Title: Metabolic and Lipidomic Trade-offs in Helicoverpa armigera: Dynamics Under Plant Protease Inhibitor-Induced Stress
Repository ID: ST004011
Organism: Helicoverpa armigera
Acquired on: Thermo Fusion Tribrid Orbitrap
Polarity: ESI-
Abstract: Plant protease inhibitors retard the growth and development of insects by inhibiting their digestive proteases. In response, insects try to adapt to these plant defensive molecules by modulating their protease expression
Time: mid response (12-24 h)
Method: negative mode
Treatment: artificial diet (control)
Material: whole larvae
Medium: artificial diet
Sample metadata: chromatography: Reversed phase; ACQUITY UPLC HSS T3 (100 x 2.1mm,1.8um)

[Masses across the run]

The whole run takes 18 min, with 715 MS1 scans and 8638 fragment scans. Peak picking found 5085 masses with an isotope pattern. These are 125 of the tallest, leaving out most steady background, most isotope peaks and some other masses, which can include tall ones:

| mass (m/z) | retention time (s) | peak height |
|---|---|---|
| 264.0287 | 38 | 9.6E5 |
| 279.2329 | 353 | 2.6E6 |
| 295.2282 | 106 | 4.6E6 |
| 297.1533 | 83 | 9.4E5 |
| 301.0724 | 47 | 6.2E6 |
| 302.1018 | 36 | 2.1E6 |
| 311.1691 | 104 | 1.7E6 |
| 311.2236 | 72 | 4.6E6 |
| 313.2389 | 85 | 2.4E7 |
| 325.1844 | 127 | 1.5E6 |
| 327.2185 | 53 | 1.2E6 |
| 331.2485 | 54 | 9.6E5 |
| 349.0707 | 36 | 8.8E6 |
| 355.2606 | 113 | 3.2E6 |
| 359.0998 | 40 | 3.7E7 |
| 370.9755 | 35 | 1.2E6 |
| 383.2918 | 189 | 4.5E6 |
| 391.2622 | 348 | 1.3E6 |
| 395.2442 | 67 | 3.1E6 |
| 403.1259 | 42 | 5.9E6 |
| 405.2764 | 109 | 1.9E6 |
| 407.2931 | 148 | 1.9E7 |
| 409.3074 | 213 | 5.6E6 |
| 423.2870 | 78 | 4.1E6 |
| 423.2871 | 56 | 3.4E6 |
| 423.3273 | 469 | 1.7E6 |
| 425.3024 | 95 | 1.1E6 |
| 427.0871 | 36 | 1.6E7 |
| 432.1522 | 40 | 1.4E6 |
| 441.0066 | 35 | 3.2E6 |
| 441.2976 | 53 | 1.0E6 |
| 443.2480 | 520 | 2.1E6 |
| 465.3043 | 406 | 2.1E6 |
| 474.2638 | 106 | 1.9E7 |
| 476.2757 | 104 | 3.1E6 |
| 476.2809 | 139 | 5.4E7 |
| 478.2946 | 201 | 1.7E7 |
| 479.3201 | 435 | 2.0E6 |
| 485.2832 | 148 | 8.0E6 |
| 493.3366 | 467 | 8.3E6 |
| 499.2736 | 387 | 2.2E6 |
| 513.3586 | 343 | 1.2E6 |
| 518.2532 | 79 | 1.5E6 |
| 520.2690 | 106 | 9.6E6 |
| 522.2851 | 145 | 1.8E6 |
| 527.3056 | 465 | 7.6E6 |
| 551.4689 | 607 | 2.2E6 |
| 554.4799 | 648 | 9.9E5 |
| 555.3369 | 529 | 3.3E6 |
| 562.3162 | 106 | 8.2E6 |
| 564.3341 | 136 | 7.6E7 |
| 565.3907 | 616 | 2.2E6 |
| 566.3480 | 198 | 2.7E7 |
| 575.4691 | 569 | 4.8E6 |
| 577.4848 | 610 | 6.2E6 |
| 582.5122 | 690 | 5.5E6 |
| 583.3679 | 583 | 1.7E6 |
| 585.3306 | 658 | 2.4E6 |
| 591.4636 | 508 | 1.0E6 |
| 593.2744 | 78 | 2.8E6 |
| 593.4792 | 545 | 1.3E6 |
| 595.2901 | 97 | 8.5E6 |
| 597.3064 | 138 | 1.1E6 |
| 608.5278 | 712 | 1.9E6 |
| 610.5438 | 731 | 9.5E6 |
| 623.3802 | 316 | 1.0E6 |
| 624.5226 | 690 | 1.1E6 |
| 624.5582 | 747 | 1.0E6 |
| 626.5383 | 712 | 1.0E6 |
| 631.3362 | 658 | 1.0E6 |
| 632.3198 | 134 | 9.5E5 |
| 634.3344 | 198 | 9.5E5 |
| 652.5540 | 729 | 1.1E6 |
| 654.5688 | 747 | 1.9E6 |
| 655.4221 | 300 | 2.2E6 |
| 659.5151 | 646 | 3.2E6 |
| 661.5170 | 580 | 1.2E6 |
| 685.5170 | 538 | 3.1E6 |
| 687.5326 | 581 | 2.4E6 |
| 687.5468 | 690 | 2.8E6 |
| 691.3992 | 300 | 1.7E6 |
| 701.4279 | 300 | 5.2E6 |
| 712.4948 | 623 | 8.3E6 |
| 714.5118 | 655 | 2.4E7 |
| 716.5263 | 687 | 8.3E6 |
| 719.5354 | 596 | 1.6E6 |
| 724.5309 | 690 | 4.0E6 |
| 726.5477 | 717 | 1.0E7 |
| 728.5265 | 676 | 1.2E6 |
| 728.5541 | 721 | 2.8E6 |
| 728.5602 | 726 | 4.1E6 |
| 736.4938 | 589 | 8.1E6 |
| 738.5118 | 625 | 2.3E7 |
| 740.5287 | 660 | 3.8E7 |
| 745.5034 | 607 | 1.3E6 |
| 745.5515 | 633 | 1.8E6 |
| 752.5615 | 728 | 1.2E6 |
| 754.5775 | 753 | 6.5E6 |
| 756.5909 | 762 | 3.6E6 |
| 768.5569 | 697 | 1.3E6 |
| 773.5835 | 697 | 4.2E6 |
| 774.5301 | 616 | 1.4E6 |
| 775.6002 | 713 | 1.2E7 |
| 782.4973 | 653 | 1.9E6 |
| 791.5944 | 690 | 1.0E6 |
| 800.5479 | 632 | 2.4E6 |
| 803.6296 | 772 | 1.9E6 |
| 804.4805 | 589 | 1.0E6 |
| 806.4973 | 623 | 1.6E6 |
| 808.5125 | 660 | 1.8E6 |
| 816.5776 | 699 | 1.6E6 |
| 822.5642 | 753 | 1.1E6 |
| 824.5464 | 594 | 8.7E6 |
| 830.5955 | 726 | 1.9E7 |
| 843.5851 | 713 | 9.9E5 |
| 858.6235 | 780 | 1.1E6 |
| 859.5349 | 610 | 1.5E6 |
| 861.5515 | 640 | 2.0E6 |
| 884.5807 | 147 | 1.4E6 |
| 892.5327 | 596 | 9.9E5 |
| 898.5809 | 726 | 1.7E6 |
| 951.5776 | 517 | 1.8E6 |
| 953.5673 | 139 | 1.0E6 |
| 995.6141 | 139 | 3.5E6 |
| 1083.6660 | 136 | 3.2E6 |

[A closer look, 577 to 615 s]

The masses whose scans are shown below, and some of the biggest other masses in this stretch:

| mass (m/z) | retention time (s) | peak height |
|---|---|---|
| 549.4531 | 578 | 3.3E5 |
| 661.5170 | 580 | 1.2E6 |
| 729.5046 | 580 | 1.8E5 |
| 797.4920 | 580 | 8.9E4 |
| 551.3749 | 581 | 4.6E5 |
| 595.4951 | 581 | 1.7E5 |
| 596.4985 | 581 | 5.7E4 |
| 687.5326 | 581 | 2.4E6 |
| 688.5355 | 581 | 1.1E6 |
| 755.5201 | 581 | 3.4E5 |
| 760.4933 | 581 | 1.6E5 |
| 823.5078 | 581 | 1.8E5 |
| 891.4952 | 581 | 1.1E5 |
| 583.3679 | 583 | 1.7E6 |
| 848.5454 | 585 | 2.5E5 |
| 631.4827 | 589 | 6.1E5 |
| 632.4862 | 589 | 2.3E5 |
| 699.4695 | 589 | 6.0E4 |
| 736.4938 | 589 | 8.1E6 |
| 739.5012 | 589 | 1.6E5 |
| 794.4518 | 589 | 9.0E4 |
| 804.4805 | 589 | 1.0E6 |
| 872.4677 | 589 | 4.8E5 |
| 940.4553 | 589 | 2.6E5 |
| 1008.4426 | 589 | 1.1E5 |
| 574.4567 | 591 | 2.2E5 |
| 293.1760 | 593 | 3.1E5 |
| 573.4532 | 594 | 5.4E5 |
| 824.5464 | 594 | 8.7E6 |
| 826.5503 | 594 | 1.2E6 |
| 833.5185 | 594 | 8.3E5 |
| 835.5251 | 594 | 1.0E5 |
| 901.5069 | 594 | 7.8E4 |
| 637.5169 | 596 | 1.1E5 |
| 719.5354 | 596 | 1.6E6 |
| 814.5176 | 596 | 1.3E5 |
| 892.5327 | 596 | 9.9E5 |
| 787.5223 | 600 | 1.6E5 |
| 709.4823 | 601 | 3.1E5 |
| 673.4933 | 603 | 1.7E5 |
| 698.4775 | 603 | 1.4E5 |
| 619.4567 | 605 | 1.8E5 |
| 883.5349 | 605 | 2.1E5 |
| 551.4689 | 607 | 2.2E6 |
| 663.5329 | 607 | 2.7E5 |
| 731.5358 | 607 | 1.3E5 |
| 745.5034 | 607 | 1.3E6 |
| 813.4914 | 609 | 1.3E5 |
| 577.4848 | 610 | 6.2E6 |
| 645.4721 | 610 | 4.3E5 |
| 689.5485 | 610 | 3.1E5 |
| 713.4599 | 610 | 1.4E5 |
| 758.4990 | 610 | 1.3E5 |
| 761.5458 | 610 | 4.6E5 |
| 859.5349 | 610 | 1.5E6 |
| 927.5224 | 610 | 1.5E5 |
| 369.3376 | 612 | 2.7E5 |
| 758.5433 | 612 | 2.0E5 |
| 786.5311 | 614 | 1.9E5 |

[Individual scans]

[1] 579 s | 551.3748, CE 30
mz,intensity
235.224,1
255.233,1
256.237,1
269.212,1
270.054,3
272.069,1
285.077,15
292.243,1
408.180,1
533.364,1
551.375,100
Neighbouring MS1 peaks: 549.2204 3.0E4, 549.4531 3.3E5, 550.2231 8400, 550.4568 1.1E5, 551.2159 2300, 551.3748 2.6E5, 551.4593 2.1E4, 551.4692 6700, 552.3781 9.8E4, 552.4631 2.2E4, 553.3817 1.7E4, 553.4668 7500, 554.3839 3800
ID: Best ion formula, uncertain: C35H51O5-. Estimated probability 0.54.
Peaks: 255.233: C16H31O2-; 269.212: C16H29O3-; 270.054: C15H10O5-•; 285.077: C16H13O5-; 533.364: C35H49O4- loss of H2O; 551.375: C35H51O5- (precursor)

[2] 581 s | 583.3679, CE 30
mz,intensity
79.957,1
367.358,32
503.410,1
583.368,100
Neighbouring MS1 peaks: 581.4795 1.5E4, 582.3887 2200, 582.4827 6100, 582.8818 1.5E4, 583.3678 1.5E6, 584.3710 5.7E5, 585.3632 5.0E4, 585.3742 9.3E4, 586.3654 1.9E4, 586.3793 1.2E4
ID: C32H55O7S-; most likely C32H56O7S as [M-H]-. No structure assigned. Estimated probability 0.92.
Structure candidates for C32H56O7S [M-H]-, most likely first: CCCCCCCCCCCCCCCCCCCCCCCC(=O)OCCc1ccc(O)c(OS(=O)(=O)O)c1 (in silico), p=0.11; CCCCCCCCCCCCCCCCCCCCCCCC(=O)OCCc1ccc(OS(=O)(=O)O)c(O)c1 (in silico), p=0.03; none of these, p=0.86
Peaks: 367.358: C24H47O2-; 583.368: C32H55O7S- (precursor)

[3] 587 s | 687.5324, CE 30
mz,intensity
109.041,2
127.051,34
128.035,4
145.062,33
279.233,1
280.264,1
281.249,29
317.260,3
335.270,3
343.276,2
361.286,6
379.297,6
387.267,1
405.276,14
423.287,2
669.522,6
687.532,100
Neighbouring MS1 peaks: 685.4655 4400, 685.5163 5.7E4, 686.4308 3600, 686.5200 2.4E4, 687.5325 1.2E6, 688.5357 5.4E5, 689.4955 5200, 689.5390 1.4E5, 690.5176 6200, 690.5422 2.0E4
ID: Best ion formula, uncertain: C41H71N2O6-. Estimated probability 0.89. Class: Carboxylic acids and derivatives.
Peaks: 109.041: C5H5N2O-; 127.051: C5H7N2O2-; 128.035: C5H6NO3-; 145.062: C5H9N2O3-; 281.249: C18H33O2-; 317.260: C20H33N2O-; 335.270: C20H35N2O2-; 343.276: C22H35N2O-; 361.286: C22H37N2O2-; 379.297: C22H39N2O3-; 387.267: C23H35N2O3-; 405.276: C23H37N2O4-; 423.287: C23H39N2O5-; 669.522: C41H69N2O5- loss of H2O; 687.532: C41H71N2O6- (precursor)

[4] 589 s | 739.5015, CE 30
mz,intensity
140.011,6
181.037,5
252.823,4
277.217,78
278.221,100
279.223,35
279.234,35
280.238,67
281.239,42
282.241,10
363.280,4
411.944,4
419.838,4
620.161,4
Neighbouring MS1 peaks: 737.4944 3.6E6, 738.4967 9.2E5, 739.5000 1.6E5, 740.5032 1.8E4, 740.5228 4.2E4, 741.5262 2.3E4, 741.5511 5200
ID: Best ion formula, uncertain: C38H73N2NaO8P-. This ion alone may not settle the call. Estimated probability 0.82.
Peaks: 277.217: C18H29O2-; 279.234: C18H31O2-

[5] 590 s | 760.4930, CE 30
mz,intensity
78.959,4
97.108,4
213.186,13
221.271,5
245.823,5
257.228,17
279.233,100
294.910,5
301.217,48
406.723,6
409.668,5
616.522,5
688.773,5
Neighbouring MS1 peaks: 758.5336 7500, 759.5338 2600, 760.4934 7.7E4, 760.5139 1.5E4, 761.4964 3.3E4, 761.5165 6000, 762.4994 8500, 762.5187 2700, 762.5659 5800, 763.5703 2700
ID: [M-H]- of PE 38:7, C43H72NO8P. Estimated probability 0.93.
Peaks: 78.959: O3P-; 213.186: C13H25O2-; 257.228: C19H29-; 279.233: C18H31O2-; 301.217: C20H29O2-

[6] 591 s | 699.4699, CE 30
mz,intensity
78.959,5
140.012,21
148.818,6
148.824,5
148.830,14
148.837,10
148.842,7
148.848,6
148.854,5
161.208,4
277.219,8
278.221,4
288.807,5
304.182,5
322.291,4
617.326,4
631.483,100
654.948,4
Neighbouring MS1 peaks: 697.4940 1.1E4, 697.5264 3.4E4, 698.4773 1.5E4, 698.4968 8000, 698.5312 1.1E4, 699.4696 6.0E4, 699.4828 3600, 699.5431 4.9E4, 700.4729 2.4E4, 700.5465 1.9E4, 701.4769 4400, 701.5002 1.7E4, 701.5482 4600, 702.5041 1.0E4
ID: Best ion formula, uncertain: C35H69N2NaO8P-. This ion alone may not settle the call. Estimated probability 0.51.
Peaks: 78.959: O3P-; 631.483: C34H68N2O6P- loss of CHNaO2

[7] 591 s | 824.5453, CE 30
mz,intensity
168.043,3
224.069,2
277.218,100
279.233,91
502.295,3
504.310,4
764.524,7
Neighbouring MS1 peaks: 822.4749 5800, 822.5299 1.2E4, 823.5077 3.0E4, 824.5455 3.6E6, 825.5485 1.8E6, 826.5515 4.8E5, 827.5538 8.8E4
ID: The fragments point to phosphatidylcholine: PC 18:2_18:3, C44H78NO8P, [M+HCOO]-.
Peaks: 277.218: C18H29O2-; 279.233: C18H31O2-; 504.310: C25H47NO7P-; 764.524: C43H75NO8P- loss of C2H4O2

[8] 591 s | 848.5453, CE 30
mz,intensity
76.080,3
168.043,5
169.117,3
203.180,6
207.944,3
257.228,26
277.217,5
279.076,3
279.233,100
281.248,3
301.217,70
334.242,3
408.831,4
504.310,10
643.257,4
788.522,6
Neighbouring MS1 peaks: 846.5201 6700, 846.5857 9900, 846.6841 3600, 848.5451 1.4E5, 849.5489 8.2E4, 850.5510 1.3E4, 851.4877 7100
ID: PC 18:2_20:5, C46H78NO8P, [M+HCOO]-; phosphatidylcholine by its class-specific fragments.
Peaks: 168.043: C4H11NO4P-; 203.180: C15H23-; 257.228: C19H29-; 277.217: C18H29O2-; 279.233: C18H31O2-; 301.217: C20H29O2-; 504.310: C25H47NO7P-; 788.522: C45H75NO8P- loss of C2H4O2

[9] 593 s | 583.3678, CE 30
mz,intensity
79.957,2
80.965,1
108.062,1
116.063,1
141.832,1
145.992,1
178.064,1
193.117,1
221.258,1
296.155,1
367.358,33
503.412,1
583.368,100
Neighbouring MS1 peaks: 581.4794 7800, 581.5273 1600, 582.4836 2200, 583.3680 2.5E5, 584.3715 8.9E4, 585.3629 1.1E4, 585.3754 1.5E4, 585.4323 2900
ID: C32H55O7S-; most likely C32H56O7S as [M-H]-. No structure assigned. Estimated probability 0.91.
Structure candidates for C32H56O7S [M-H]-, most likely first: CCCCCCCCCCCCCCCCCCCCCCCC(=O)OCCc1ccc(O)c(OS(=O)(=O)O)c1 (in silico), p=0.11; CCCCCCCCCCCCCCCCCCCCCCCC(=O)OCCc1ccc(OS(=O)(=O)O)c(O)c1 (in silico), p=0.03; none of these, p=0.86
Peaks: 367.358: C24H47O2-; 583.368: C32H55O7S- (precursor)

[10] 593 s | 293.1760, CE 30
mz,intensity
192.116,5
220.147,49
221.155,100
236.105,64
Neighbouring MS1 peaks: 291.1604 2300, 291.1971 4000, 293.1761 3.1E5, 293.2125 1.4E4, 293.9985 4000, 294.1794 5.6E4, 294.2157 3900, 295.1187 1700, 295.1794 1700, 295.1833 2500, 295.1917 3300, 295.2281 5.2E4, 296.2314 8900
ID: The ion is best explained as C17H25O4-.
Peaks: 220.147: C14H20O2-•; 221.155: C14H21O2- loss of C3H4O2; 236.105: C13H16O4-•

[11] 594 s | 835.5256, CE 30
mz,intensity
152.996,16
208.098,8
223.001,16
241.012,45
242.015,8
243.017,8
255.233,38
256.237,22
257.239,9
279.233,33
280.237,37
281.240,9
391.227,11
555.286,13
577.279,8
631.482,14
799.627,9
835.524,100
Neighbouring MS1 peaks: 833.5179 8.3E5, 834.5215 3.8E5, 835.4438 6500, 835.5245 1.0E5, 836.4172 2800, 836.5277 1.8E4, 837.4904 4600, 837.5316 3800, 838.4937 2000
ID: Composition C43H78O13P-; not identified further. The selected precursor is its M+2 isotope peak.

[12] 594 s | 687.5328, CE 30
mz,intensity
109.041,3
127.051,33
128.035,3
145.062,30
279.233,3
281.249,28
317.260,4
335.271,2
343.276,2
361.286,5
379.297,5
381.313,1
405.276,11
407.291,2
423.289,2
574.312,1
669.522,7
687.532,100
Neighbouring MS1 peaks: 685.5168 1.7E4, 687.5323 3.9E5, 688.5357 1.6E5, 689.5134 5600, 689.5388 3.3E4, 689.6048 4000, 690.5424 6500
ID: Best ion formula, uncertain: C41H71N2O6-. Estimated probability 0.89. Class: Carboxylic acids and derivatives.
Peaks: 109.041: C5H5N2O-; 127.051: C5H7N2O2-; 128.035: C5H6NO3-; 145.062: C5H9N2O3-; 279.233: C18H31O2-; 281.249: C18H33O2-; 317.260: C20H33N2O-; 335.271: C20H35N2O2-; 343.276: C22H35N2O-; 361.286: C22H37N2O2-; 379.297: C22H39N2O3-; 405.276: C23H37N2O4-; 407.291: C23H39N2O4-; 669.522: C41H69N2O5- loss of H2O; 687.532: C41H71N2O6- (precursor)

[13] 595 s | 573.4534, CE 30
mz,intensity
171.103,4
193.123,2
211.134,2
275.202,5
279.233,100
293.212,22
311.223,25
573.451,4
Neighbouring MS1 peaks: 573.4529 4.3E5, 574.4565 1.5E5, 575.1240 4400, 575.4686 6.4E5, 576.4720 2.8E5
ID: Composition C36H61O5-; not identified further. Estimated probability 1.00. Class: Fatty Acyls.
Peaks: 171.103: C9H15O3-; 275.202: C18H27O2-; 279.233: C18H31O2-; 293.212: C18H29O3-; 311.223: C18H31O4-; 573.451: C36H61O5- (precursor)

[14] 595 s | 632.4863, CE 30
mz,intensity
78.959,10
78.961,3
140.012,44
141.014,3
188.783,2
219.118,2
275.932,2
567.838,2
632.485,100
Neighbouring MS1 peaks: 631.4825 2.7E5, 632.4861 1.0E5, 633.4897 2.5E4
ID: Probably PE-Cer 32:1;O2, C34H69N2O6P, as [M-H]-. The selected precursor is its M+1 isotope peak. Estimated probability 0.86.

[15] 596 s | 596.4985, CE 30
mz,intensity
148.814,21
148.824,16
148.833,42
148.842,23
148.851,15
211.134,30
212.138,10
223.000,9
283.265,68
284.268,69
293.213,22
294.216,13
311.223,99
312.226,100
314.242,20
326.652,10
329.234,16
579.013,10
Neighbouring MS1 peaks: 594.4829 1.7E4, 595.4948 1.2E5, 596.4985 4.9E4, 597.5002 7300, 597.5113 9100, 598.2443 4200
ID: Composition C36H67O6-; not identified further. The selected precursor is its M+1 isotope peak.

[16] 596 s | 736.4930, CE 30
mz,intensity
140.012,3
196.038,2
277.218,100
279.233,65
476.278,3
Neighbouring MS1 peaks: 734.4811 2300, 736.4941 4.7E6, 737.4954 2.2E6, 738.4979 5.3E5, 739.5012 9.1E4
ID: phosphatidylethanolamine; PE 18:2_18:3; C41H72NO8P; [M-H]-.
Peaks: 277.218: C18H29O2-; 279.233: C18H31O2-

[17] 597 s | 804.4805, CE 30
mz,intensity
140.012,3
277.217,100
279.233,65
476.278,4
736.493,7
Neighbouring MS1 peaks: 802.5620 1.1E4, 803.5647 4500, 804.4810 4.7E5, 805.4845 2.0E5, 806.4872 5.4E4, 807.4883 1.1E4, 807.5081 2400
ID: Elutes with scan 16, and together they fit one molecule, C41H72NO8P, as [M-H]- there and [M-H+HCOONa]- here. [M-H+HCOONa]- of PE 36:5, C41H72NO8P. This ion alone may not settle the call. Estimated probability 0.92.
Peaks: 277.217: C18H29O2-; 279.233: C18H31O2-

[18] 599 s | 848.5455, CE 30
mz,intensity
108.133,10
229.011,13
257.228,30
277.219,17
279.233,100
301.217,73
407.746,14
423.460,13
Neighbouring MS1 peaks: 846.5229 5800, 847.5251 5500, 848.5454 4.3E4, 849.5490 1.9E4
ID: C47H79NO10P-; most likely C46H78NO8P as [M+HCOO]-. No structure assigned. Estimated probability 0.96. Class: Glycerophospholipids.
Peaks: 229.011: C5H10O8P-; 257.228: C19H29-; 279.233: C18H31O2-; 301.217: C20H29O2-

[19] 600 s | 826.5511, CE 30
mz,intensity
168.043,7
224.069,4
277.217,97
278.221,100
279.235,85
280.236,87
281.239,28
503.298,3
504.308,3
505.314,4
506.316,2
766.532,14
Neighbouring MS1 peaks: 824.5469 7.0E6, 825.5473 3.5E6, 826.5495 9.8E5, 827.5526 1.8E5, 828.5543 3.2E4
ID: Composition C45H79NO10P-; not identified further. The selected precursor is its M+2 isotope peak.

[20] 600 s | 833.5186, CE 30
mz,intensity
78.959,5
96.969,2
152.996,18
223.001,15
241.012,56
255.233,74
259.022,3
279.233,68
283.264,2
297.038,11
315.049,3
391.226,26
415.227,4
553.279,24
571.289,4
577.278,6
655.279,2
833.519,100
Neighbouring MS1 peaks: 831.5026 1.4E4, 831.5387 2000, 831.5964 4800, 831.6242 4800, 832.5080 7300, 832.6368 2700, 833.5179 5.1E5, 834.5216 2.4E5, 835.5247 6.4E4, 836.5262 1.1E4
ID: Fragments are those of a phosphatidylinositol. Mass fits PI 16:0_18:2, C43H79O13P, as [M-H]-.
Peaks: 78.959: O3P-; 152.996: C3H6O5P-; 223.001: C6H8O7P-; 241.012: C6H10O8P-; 255.233: C16H31O2-; 259.022: C6H12O9P-; 279.233: C18H31O2-; 297.038: C9H14O9P-; 315.049: C9H16O10P-; 391.226: C19H36O6P-; 553.279: C25H46O11P-; 571.289: C25H48O12P-; 577.278: C27H46O11P-; 833.519: C43H78O13P- (precursor)

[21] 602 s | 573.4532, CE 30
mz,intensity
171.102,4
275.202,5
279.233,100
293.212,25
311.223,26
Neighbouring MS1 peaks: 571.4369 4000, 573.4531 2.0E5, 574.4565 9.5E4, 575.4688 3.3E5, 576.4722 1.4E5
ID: Composition C36H61O5-; not identified further. Estimated probability 1.00. Class: Fatty Acyls.
Peaks: 275.202: C18H27O2-; 279.233: C18H31O2-; 293.212: C18H29O3-; 311.223: C18H31O4-

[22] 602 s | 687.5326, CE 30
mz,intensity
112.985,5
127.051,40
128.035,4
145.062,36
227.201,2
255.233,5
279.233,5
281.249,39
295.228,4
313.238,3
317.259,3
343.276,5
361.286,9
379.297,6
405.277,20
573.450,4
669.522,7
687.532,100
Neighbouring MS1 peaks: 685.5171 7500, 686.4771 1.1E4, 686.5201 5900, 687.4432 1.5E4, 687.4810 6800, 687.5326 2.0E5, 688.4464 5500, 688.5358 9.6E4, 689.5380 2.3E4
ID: Best ion formula, uncertain: C41H71N2O6-. Estimated probability 0.89. Class: Carboxylic acids and derivatives.
Peaks: 127.051: C5H7N2O2-; 128.035: C5H6NO3-; 145.062: C5H9N2O3-; 227.201: C14H27O2-; 255.233: C16H31O2-; 279.233: C18H31O2-; 281.249: C18H33O2-; 295.228: C18H31O3-; 313.238: C18H33O4-; 317.259: C20H33N2O-; 343.276: C22H35N2O-; 361.286: C22H37N2O2-; 379.297: C22H39N2O3-; 405.277: C23H37N2O4-; 669.522: C41H69N2O5- loss of H2O; 687.532: C41H71N2O6- (precursor)

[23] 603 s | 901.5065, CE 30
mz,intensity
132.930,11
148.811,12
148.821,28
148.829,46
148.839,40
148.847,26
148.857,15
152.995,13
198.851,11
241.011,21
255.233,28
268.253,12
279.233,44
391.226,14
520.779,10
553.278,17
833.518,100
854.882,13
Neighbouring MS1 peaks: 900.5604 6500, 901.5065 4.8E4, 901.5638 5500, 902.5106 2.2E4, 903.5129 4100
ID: Appears at about the same time as scan 20, and the two masses fit one molecule, C43H79O13P, as [M-H]- there and [M-H+HCOONa]- here. The ion is then C44H79NaO15P-.
Peaks: 255.233: C16H31O2-; 279.233: C18H31O2-

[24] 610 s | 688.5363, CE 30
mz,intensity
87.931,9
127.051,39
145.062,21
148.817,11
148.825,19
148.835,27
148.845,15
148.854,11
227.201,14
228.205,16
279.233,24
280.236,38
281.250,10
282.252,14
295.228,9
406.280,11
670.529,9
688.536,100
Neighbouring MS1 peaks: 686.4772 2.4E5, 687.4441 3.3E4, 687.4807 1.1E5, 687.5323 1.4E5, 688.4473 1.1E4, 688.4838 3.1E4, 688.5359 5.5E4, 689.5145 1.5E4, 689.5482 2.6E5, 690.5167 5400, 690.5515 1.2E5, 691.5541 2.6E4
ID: Best ion formula, uncertain: C41H71N2O6-. The selected precursor is its M+1 isotope peak.

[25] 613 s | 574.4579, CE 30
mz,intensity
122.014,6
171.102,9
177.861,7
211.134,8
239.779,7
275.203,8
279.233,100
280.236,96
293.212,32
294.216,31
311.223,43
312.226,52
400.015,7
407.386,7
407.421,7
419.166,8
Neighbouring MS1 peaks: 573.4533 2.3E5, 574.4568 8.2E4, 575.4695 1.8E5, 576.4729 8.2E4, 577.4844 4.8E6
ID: Best ion formula, uncertain: C36H61O5-. The selected precursor is its M+1 isotope peak.

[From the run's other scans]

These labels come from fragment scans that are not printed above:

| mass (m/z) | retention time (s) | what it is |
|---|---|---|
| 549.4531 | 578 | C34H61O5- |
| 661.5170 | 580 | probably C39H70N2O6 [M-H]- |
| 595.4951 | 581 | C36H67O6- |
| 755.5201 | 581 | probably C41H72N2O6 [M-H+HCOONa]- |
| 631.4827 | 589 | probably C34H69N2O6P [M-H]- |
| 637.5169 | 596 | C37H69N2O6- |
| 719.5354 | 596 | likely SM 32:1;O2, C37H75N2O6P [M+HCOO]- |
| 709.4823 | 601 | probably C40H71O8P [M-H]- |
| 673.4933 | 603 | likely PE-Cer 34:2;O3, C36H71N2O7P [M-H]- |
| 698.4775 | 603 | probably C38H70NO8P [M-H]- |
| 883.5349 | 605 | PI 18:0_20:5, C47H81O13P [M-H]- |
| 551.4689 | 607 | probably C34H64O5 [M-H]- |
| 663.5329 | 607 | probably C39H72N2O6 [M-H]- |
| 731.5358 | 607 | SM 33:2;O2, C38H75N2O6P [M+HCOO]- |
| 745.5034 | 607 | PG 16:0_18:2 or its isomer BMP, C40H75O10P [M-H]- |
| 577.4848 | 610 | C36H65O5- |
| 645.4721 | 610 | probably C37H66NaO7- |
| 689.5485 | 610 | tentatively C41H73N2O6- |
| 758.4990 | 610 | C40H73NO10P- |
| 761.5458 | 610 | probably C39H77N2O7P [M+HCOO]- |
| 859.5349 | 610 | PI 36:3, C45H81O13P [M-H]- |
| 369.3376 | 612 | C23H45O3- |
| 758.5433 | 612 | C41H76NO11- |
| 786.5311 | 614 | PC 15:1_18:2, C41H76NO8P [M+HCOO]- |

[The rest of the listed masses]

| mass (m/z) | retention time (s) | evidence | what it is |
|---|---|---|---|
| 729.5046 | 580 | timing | probably [M-H+HCOONa]- of the molecule that gives 661.5170 (C39H70N2O6) |
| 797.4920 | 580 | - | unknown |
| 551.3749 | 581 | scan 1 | tentatively C35H51O5- |
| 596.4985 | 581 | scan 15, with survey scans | probably an isotope peak of 595.4951 |
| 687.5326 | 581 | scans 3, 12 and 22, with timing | probably [M-H]- of the molecule that gives 755.5201 (C41H72N2O6) |
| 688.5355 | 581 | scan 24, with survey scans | probably an isotope peak of 687.5326 |
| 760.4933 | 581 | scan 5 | PE 38:7, C43H72NO8P [M-H]- |
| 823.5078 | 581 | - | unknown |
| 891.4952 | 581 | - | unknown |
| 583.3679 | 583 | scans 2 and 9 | probably C32H56O7S [M-H]- |
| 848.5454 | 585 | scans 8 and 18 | PC 18:2_20:5, C46H78NO8P [M+HCOO]- |
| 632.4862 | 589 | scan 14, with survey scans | probably an isotope peak of 631.4827 |
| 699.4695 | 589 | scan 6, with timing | probably [M-H+HCOONa]- of the molecule that gives 631.4827 (C34H69N2O6P) |
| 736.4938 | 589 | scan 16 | PE 18:2_18:3, C41H72NO8P [M-H]- |
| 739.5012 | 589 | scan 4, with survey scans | probably an isotope peak of 736.4938, and not the ion that its scan alone suggests |
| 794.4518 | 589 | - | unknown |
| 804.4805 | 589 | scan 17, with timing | probably [M-H+HCOONa]- of the molecule that gives 736.4938 (PE 18:2_18:3) |
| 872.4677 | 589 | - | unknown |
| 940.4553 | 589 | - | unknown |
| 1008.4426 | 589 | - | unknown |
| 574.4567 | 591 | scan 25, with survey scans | probably an isotope peak of 573.4532 |
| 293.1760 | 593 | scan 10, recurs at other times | C17H25O4- (perhaps background, or a peak's tail) |
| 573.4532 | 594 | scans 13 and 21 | C36H61O5- |
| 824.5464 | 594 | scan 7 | PC 18:2_18:3, C44H78NO8P [M+HCOO]- |
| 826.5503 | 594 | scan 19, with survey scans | probably an isotope peak of 824.5464 |
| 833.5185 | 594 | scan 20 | PI 16:0_18:2, C43H79O13P [M-H]- |
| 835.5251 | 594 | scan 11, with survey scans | probably an isotope peak of 833.5185 |
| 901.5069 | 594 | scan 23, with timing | probably [M-H+HCOONa]- of the molecule that gives 833.5185 (PI 16:0_18:2) |
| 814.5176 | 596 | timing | probably [M+Cl]- of the molecule that gives 824.5464 (PC 18:2_18:3) |
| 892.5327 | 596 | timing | probably [M+HCOO+HCOONa]- of the molecule that gives 824.5464 (PC 18:2_18:3) |
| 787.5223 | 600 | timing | probably [M+HCOO+HCOONa]- of the molecule that gives 719.5354 (likely SM 32:1;O2) |
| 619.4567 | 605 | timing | probably [M-H+HCOONa]- of the molecule that gives 551.4689 (C34H64O5) |
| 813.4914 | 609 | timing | probably [M-H+HCOONa]- of the molecule that gives 745.5034 (PG 16:0_18:2 or its isomer BMP) |
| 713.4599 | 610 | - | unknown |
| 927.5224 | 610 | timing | probably [M-H+HCOONa]- of the molecule that gives 859.5349 (PI 36:3) |

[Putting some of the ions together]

- At 580 s, 2 masses probably come from one molecule, C39H70N2O6: 661.5170 [M-H]- and 729.5046 [M-H+HCOONa]-.
- At 581 s, 2 masses probably come from one molecule, C41H72N2O6: 755.5201 [M-H+HCOONa]- and 687.5326 [M-H]-.
- At 589 s, 2 masses probably come from one molecule, PE 18:2_18:3 (C41H72NO8P): 736.4938 [M-H]- and 804.4805 [M-H+HCOONa]-.
- At 589 s, 2 masses probably come from one molecule, C34H69N2O6P: 631.4827 [M-H]- and 699.4695 [M-H+HCOONa]-.
- At 594 s, 3 masses probably come from one molecule, PC 18:2_18:3 (C44H78NO8P): 824.5464 [M+HCOO]-, 814.5176 [M+Cl]- and 892.5327 [M+HCOO+HCOONa]-.
- At 594 s, 2 masses probably come from one molecule, PI 16:0_18:2 (C43H79O13P): 833.5185 [M-H]- and 901.5069 [M-H+HCOONa]-.
- At 596 s, 2 masses probably come from one molecule, likely SM 32:1;O2 (C37H75N2O6P): 719.5354 [M+HCOO]- and 787.5223 [M+HCOO+HCOONa]-.
- At 607 s, 2 masses probably come from one molecule, PG 16:0_18:2 or its isomer BMP (C40H75O10P): 745.5034 [M-H]- and 813.4914 [M-H+HCOONa]-.
- At 607 s, 2 masses probably come from one molecule, C34H64O5: 551.4689 [M-H]- and 619.4567 [M-H+HCOONa]-.
- At 610 s, 2 masses probably come from one molecule, PI 36:3 (C45H81O13P): 859.5349 [M-H]- and 927.5224 [M-H+HCOONa]-.